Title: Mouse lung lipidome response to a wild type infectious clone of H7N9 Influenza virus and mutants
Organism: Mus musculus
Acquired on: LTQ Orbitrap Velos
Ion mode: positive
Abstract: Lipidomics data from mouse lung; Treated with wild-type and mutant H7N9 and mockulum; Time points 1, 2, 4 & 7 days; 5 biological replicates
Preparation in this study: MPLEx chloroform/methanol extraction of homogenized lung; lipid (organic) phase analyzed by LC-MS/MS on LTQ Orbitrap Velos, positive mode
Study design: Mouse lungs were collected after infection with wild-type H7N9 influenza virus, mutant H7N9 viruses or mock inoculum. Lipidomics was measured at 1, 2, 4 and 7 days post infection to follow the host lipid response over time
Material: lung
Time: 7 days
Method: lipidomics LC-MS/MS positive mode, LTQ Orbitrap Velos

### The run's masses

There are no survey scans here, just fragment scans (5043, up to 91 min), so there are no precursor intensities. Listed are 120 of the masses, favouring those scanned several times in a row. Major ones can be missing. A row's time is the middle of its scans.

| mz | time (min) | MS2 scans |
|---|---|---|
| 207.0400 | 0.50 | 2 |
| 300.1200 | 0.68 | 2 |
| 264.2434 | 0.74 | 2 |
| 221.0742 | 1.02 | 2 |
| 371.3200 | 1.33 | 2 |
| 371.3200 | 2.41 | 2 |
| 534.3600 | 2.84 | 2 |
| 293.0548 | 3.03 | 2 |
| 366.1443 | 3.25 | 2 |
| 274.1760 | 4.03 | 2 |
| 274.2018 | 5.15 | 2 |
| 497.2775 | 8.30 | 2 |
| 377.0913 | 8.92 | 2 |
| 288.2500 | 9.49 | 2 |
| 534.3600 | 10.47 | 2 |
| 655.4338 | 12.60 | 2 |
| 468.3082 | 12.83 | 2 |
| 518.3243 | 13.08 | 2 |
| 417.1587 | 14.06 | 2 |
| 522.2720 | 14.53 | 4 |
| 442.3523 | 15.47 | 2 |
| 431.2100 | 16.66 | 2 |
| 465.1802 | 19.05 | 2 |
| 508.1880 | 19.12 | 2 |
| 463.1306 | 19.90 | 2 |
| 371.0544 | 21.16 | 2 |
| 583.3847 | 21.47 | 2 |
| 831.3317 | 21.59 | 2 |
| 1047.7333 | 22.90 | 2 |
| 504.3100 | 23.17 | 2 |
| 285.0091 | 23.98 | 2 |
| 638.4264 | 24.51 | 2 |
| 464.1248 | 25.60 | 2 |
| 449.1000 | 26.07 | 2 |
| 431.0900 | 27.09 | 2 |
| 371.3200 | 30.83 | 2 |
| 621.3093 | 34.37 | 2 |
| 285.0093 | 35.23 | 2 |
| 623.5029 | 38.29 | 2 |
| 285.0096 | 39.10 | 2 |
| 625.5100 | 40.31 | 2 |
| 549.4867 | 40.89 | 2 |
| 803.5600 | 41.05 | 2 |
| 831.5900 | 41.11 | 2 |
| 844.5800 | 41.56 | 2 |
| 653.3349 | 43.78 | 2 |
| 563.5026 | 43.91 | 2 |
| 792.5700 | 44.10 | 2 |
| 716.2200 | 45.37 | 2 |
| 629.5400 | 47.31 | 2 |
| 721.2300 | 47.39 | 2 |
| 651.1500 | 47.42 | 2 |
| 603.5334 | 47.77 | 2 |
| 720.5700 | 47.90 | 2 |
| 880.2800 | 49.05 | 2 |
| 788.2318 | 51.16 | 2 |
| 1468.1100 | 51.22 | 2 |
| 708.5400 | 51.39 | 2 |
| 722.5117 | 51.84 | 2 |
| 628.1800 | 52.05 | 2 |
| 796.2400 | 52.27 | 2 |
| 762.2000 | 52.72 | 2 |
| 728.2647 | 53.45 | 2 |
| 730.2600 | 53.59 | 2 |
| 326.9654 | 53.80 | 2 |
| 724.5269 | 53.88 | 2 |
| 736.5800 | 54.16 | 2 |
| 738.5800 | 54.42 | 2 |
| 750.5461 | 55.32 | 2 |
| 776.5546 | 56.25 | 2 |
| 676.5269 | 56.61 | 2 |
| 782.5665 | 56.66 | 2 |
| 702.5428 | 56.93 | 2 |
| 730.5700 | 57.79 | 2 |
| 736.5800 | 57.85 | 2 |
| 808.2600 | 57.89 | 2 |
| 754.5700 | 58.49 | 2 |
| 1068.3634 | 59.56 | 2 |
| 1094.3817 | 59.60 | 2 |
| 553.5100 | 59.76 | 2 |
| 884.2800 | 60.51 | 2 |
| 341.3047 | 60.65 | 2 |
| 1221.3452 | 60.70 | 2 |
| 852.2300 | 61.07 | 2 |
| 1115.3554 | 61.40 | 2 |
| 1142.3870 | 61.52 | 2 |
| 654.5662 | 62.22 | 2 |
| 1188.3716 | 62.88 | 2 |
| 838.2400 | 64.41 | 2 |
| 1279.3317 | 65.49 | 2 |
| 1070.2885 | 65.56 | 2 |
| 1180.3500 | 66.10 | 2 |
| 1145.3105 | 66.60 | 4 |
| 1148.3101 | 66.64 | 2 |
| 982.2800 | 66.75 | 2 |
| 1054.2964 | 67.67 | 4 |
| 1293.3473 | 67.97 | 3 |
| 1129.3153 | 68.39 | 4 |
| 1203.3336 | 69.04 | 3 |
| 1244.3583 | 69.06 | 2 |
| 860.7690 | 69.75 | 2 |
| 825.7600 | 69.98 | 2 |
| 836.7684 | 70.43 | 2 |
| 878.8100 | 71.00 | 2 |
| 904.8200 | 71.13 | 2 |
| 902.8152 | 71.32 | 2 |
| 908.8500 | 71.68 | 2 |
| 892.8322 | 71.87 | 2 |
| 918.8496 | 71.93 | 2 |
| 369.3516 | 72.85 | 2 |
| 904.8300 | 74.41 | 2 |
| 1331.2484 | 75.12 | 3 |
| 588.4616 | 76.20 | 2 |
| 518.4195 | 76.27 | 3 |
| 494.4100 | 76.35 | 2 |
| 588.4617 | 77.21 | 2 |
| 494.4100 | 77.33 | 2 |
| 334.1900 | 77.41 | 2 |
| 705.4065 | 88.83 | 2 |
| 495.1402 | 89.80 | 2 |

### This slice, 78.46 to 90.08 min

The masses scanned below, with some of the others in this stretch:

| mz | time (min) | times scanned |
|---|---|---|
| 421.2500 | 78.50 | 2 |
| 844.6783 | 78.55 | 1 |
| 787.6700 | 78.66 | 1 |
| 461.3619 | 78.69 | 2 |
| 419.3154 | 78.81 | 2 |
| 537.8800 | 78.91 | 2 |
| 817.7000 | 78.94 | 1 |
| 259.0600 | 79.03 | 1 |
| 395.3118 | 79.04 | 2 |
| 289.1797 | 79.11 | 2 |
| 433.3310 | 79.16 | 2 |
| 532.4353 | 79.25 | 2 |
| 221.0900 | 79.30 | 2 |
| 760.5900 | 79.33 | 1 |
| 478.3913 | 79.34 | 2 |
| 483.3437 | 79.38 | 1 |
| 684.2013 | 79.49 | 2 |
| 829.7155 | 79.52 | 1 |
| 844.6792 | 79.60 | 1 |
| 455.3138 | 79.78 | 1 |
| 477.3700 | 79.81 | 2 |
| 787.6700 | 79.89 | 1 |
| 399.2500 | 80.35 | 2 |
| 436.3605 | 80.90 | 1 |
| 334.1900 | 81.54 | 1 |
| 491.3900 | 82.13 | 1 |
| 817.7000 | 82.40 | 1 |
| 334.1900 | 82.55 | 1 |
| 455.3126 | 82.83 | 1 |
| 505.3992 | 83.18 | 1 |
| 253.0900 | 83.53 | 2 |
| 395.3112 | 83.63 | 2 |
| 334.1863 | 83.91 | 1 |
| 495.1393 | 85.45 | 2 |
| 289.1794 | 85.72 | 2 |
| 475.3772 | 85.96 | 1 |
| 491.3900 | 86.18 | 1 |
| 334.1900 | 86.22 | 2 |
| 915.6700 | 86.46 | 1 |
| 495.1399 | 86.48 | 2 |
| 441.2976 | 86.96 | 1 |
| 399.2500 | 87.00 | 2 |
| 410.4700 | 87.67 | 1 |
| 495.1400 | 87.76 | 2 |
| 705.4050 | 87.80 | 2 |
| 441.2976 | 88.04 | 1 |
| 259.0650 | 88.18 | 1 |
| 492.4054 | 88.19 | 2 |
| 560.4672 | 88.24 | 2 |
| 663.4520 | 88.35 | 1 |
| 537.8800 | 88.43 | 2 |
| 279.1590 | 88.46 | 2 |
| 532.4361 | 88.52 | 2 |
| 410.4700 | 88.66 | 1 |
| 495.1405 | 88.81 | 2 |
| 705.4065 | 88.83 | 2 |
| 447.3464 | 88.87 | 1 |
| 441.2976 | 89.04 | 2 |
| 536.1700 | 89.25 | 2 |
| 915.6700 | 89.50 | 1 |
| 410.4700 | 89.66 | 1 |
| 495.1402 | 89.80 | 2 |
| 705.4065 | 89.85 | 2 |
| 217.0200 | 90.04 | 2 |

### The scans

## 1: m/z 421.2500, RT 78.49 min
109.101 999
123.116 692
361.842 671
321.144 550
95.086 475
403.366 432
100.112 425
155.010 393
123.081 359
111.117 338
Fragments with one fitting formula: 123.116 C9H15+, 123.081 C8H11O+, 111.117 C8H15+, 109.101 C8H13+, 100.112 C6H14N+, 95.086 C7H11+.

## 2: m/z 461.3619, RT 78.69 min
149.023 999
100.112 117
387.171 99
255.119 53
Ion C29H49O4+, likely [M+H]+ of C29H48O4; structure open. Estimated probability 0.92. Class: Benzene and substituted derivatives.
Peaks: 149.023 C8H5O3+
Ranked candidates for C29H48O4 [M+H]+: 1-O-decyl 2-O-undecyl benzene-1,2-dicarboxylate, CCCCCCCCCCCOC(=O)c1ccccc1C(=O)OCCCCCCCCCC, p=16% | 2-henicosoxycarbonylbenzoic acid, CCCCCCCCCCCCCCCCCCCCCOC(=O)c1ccccc1C(=O)O, p=10% | 2-O-heptan-2-yl 1-O-tetradecyl benzene-1,2-dicarboxylate, CCCCCCCCCCCCCCOC(=O)c1ccccc1C(=O)OC(C)CCCCC, p=3% | none of these, p=71%

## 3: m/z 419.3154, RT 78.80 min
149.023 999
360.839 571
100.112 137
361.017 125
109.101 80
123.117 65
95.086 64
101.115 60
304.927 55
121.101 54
[M+H]+ of C26H42O4; a weak lead is Diisononyl phthalate, CC(C)CCCCCCOC(=O)c1ccccc1C(=O)OCCCCCCC(C)C or something close to it. Estimated probability 0.54.
Peaks: 95.086 C7H11+ | 109.101 C8H13+ | 121.101 C9H13+ | 123.117 C9H15+ | 149.023 C8H5O3+
Ranked candidates for C26H42O4 [M+H]+: Diisononyl phthalate, CC(C)CCCCCCOC(=O)c1ccccc1C(=O)OCCCCCCC(C)C, p=49% | none of these, p=51%

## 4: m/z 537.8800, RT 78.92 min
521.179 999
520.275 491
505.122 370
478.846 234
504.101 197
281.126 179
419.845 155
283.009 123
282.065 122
Likely inorganic or metal-containing ion. A better scan would help confirm this. Estimated probability 0.78.

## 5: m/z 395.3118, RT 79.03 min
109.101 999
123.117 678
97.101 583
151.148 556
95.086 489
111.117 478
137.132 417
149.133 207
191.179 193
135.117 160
Fragments with one fitting formula: 151.148 C11H19+, 149.133 C11H17+, 137.132 C10H17+, 135.117 C10H15+, 123.117 C9H15+, 111.117 C8H15+, 109.101 C8H13+, 97.101 C7H13+, 95.086 C7H11+.

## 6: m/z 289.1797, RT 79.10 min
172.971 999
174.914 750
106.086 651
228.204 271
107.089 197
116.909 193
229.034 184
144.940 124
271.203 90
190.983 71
Ion formula probably C18H25O3+. A better scan would help confirm this. Much of the strong signal is not assigned to this ion.

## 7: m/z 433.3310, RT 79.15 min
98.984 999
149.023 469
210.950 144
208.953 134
Ion formula probably C27H45O4+. Much of the strong signal is not assigned to this ion.

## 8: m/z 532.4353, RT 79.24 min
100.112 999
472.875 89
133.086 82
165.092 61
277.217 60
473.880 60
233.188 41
Ion formula probably C33H58NO4+. A better scan would help confirm this. Estimated probability 0.78.
Peaks: 100.112 C6H14N+ | 277.217 C18H29O2+

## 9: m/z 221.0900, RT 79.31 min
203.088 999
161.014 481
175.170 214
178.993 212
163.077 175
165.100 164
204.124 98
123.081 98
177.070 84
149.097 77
Fragments with one fitting formula: 123.081 C8H11O+.

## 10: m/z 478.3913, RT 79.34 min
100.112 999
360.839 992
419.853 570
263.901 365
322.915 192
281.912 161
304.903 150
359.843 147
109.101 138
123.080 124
Fragments with one fitting formula: 123.080 C8H11O+, 109.101 C8H13+, 100.112 C6H14N+.

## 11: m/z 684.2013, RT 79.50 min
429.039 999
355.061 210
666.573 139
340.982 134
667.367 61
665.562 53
Likely siloxane background ion. A better scan would help confirm this. Estimated probability 0.93.

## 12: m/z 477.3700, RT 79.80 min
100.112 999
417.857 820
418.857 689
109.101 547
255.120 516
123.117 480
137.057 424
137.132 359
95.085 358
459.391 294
Fragments with one fitting formula: 137.132 C10H17+, 123.117 C9H15+, 109.101 C8H13+, 100.112 C6H14N+, 95.085 C7H11+.

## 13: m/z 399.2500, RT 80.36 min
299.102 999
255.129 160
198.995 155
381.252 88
Ion formula C18H40O7P+; adduct and structure open. A better scan would help confirm this. Much of the strong signal is not assigned to this ion.

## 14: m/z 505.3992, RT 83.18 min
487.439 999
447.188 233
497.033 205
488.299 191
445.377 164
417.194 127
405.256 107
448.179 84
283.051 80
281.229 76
Ion formula probably C30H53N2O4+. A better scan would help confirm this. Much of the strong signal is not assigned to this ion.

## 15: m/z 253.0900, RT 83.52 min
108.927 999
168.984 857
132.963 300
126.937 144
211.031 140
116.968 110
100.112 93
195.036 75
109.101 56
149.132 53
Fragments with one fitting formula: 149.132 C11H17+, 109.101 C8H13+.

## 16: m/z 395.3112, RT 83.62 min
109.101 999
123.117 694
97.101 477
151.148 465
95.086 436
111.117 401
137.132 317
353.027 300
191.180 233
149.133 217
Fragments with one fitting formula: 151.148 C11H19+, 149.133 C11H17+, 137.132 C10H17+, 123.117 C9H15+, 111.117 C8H15+, 109.101 C8H13+, 97.101 C7H13+, 95.086 C7H11+.

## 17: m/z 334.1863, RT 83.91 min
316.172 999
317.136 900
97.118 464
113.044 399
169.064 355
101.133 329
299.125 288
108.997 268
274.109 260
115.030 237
Fragments with one fitting formula: 101.133 C7H17+.

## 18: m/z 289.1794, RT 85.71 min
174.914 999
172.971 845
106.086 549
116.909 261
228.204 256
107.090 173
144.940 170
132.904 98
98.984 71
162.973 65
Ion formula probably C18H25O3+. This spectrum alone may not be enough to confirm it. Much of the strong signal is not assigned to this ion.

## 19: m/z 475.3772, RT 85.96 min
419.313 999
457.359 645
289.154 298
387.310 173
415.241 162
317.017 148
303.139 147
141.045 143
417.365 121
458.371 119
Ion formula probably C30H51O4+. This ion alone may not settle the call. Much of the strong signal is not assigned to this ion.

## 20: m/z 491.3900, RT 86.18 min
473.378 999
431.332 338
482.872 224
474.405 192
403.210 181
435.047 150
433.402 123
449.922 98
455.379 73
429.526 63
Ranked ion formulas (unconfirmed): C34H51O2+, score 0.52. Under C34H51O2+: fragment formulas: 473.378 C34H49O+, 431.332 C31H43O+.

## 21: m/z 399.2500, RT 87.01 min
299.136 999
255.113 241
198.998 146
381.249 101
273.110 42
Ion formula C18H40O7P+; adduct and structure open. A better scan would help confirm this. Much of the strong signal is not assigned to this ion.

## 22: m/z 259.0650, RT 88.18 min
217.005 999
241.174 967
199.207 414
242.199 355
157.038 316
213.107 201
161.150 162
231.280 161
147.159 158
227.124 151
No annotation.

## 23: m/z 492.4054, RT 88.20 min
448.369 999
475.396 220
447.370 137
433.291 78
Ion formula probably C30H54NO4+. A better scan would help confirm this. Much of the strong signal is not assigned to this ion.

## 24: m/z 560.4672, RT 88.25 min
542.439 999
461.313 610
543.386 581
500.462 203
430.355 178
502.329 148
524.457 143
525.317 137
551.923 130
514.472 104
Ion formula probably C35H62NO4+. A better scan would help confirm this. Much of the strong signal is not assigned to this ion.

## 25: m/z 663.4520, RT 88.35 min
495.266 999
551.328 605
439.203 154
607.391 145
Likely Tris(2,4-di-tert-butylphenyl)phosphate, CC(C)(C)c1ccc(OP(=O)(Oc2ccc(C(C)(C)C)cc2C(C)(C)C)Oc2ccc(C(C)(C)C)cc2C(C)(C)C)c(C(C)(C)C)c1 (C42H63O4P, [M+H]+). Estimated probability 0.80. Class: Organic phosphoric acids and derivatives.
Peaks: 439.203 C26H32O4P+ | 495.266 C30H40O4P+ (loss of C12H24) | 551.328 C34H48O4P+ (loss of C8H16) | 607.391 C38H56O4P+ (loss of C4H8)
Ranked candidates for C42H63O4P [M+H]+: Tris(2,4-di-tert-butylphenyl)phosphate, CC(C)(C)c1ccc(OP(=O)(Oc2ccc(C(C)(C)C)cc2C(C)(C)C)Oc2ccc(C(C)(C)C)cc2C(C)(C)C)c(C(C)(C)C)c1, p=80% | tris(3,5-ditert-butylphenyl) phosphate, CC(C)(C)c1cc(OP(=O)(Oc2cc(C(C)(C)C)cc(C(C)(C)C)c2)Oc2cc(C(C)(C)C)cc(C(C)(C)C)c2)cc(C(C)(C)C)c1, p=4% | none of these, p=16%

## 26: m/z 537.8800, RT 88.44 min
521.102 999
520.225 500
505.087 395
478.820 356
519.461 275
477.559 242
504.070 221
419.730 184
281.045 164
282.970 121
Likely inorganic or metal-containing ion. A better scan would help confirm this. Estimated probability 0.78.

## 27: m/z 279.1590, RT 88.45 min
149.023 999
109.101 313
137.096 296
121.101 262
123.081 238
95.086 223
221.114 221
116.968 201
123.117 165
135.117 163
Ion C16H23O4+, likely [M+H]+ of C16H22O4; structure open. Estimated probability 0.81. Class: Benzene and substituted derivatives.
Peaks: 95.086 C7H11+ (loss of C9H12O4) | 109.101 C8H13+ (loss of C8H10O4) | 121.101 C9H13+ (loss of C7H10O4) | 123.081 C8H11O+ (loss of C8H12O3) | 123.117 C9H15+ (loss of C7H8O4) | 135.117 C10H15+ (loss of C6H8O4) | 137.096 C9H13O+ (loss of C7H10O3) | 149.023 C8H5O3+ (loss of C8H18O)

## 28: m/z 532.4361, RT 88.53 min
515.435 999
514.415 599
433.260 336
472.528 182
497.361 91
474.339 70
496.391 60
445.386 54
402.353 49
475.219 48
Ion formula probably C33H58NO4+.

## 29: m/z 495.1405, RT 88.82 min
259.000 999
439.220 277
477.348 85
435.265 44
Ranked ion formulas (unconfirmed): C28H24NaO7+, score 0.20.

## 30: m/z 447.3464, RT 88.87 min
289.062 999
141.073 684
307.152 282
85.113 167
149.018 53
Ion formula probably C28H47O4+. A better scan would help confirm this. Much of the strong signal is not assigned to this ion.

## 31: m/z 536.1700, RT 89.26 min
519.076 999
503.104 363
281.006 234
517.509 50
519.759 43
Likely siloxane background ion. A better scan would help confirm this. Estimated probability 0.93.

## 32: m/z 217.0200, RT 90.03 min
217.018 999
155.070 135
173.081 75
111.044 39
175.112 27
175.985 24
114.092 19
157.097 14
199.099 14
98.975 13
Unassigned.

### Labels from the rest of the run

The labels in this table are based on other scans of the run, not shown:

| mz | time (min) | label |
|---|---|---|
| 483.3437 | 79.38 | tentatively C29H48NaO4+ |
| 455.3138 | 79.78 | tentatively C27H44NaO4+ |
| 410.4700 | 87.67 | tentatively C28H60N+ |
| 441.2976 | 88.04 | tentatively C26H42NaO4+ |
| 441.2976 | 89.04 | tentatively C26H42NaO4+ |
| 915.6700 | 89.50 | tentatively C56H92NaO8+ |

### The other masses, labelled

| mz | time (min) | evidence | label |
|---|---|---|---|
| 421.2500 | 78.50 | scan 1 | unknown |
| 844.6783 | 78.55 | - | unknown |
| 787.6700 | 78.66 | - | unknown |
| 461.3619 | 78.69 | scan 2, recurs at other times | probably C29H48O4 [M+H]+ (perhaps background, or a peak's tail) |
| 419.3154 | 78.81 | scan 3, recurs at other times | tentatively Diisononyl phthalate or an isomer, C26H42O4 [M+H]+, usually a lab contaminant (perhaps background, or a peak's tail) |
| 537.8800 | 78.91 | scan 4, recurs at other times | probably an inorganic or metal-containing ion (perhaps background, or a peak's tail) |
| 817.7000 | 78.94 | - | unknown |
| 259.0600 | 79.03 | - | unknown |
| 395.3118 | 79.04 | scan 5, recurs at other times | unknown (perhaps background, or a peak's tail) |
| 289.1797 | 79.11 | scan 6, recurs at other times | tentatively C18H25O3+ (the spectrum may be mixed) (perhaps background, or a peak's tail) |
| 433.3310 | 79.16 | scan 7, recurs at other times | tentatively C27H45O4+ (the spectrum may be mixed) (perhaps background, or a peak's tail) |
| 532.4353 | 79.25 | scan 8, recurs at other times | tentatively C33H58NO4+ (perhaps background, or a peak's tail) |
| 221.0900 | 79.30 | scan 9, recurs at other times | unknown (perhaps background, or a peak's tail) |
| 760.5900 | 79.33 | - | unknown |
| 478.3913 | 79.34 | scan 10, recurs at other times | unknown (perhaps background, or a peak's tail) |
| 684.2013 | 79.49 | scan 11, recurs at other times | probably a siloxane background ion (perhaps background, or a peak's tail) |
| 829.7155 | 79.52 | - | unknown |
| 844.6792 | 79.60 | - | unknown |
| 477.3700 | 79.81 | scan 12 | unknown |
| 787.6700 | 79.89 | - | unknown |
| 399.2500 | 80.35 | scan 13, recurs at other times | probably C18H40O7P+ (the spectrum may be mixed) (perhaps background, or a peak's tail) |
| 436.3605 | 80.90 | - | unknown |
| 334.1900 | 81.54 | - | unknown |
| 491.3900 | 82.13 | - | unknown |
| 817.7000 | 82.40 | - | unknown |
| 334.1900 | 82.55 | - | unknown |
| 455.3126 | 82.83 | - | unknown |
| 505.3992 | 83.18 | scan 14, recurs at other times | tentatively C30H53N2O4+ (the spectrum may be mixed) (perhaps background, or a peak's tail) |
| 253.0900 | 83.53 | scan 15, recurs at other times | unknown (perhaps background, or a peak's tail) |
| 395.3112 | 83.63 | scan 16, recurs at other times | unknown (perhaps background, or a peak's tail) |
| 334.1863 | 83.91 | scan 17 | unknown |
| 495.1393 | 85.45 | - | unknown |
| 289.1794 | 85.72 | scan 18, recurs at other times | tentatively C18H25O3+ (the spectrum may be mixed) (perhaps background, or a peak's tail) |
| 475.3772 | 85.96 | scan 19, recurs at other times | tentatively C30H51O4+ (the spectrum may be mixed) (perhaps background, or a peak's tail) |
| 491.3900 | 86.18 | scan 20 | unknown |
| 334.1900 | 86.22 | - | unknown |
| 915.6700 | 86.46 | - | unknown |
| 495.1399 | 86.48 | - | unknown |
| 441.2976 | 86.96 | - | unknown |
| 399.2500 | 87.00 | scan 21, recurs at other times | probably C18H40O7P+ (the spectrum may be mixed) (perhaps background, or a peak's tail) |
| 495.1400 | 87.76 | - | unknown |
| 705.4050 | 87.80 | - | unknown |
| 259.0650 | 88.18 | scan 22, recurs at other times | unknown (perhaps background, or a peak's tail) |
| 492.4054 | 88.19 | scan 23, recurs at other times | tentatively C30H54NO4+ (the spectrum may be mixed) (perhaps background, or a peak's tail) |
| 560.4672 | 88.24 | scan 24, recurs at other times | tentatively C35H62NO4+ (the spectrum may be mixed) (perhaps background, or a peak's tail) |
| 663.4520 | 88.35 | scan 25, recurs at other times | likely Tris(2,4-di-tert-butylphenyl)phosphate, C42H63O4P [M+H]+, usually a lab contaminant (perhaps background, or a peak's tail) |
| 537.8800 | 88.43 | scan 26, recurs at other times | probably an inorganic or metal-containing ion (perhaps background, or a peak's tail) |
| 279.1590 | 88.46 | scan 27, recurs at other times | probably C16H22O4 [M+H]+ (perhaps background, or a peak's tail) |
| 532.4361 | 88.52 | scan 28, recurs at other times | tentatively C33H58NO4+ (perhaps background, or a peak's tail) |
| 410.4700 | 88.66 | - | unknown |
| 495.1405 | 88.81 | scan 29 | unknown |
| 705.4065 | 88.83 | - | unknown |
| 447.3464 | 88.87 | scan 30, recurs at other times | tentatively C28H47O4+ (the spectrum may be mixed) (perhaps background, or a peak's tail) |
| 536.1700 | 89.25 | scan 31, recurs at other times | probably a siloxane background ion (perhaps background, or a peak's tail) |
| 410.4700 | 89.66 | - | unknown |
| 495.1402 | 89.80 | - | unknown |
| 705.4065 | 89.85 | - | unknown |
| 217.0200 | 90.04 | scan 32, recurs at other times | unknown (perhaps background, or a peak's tail) |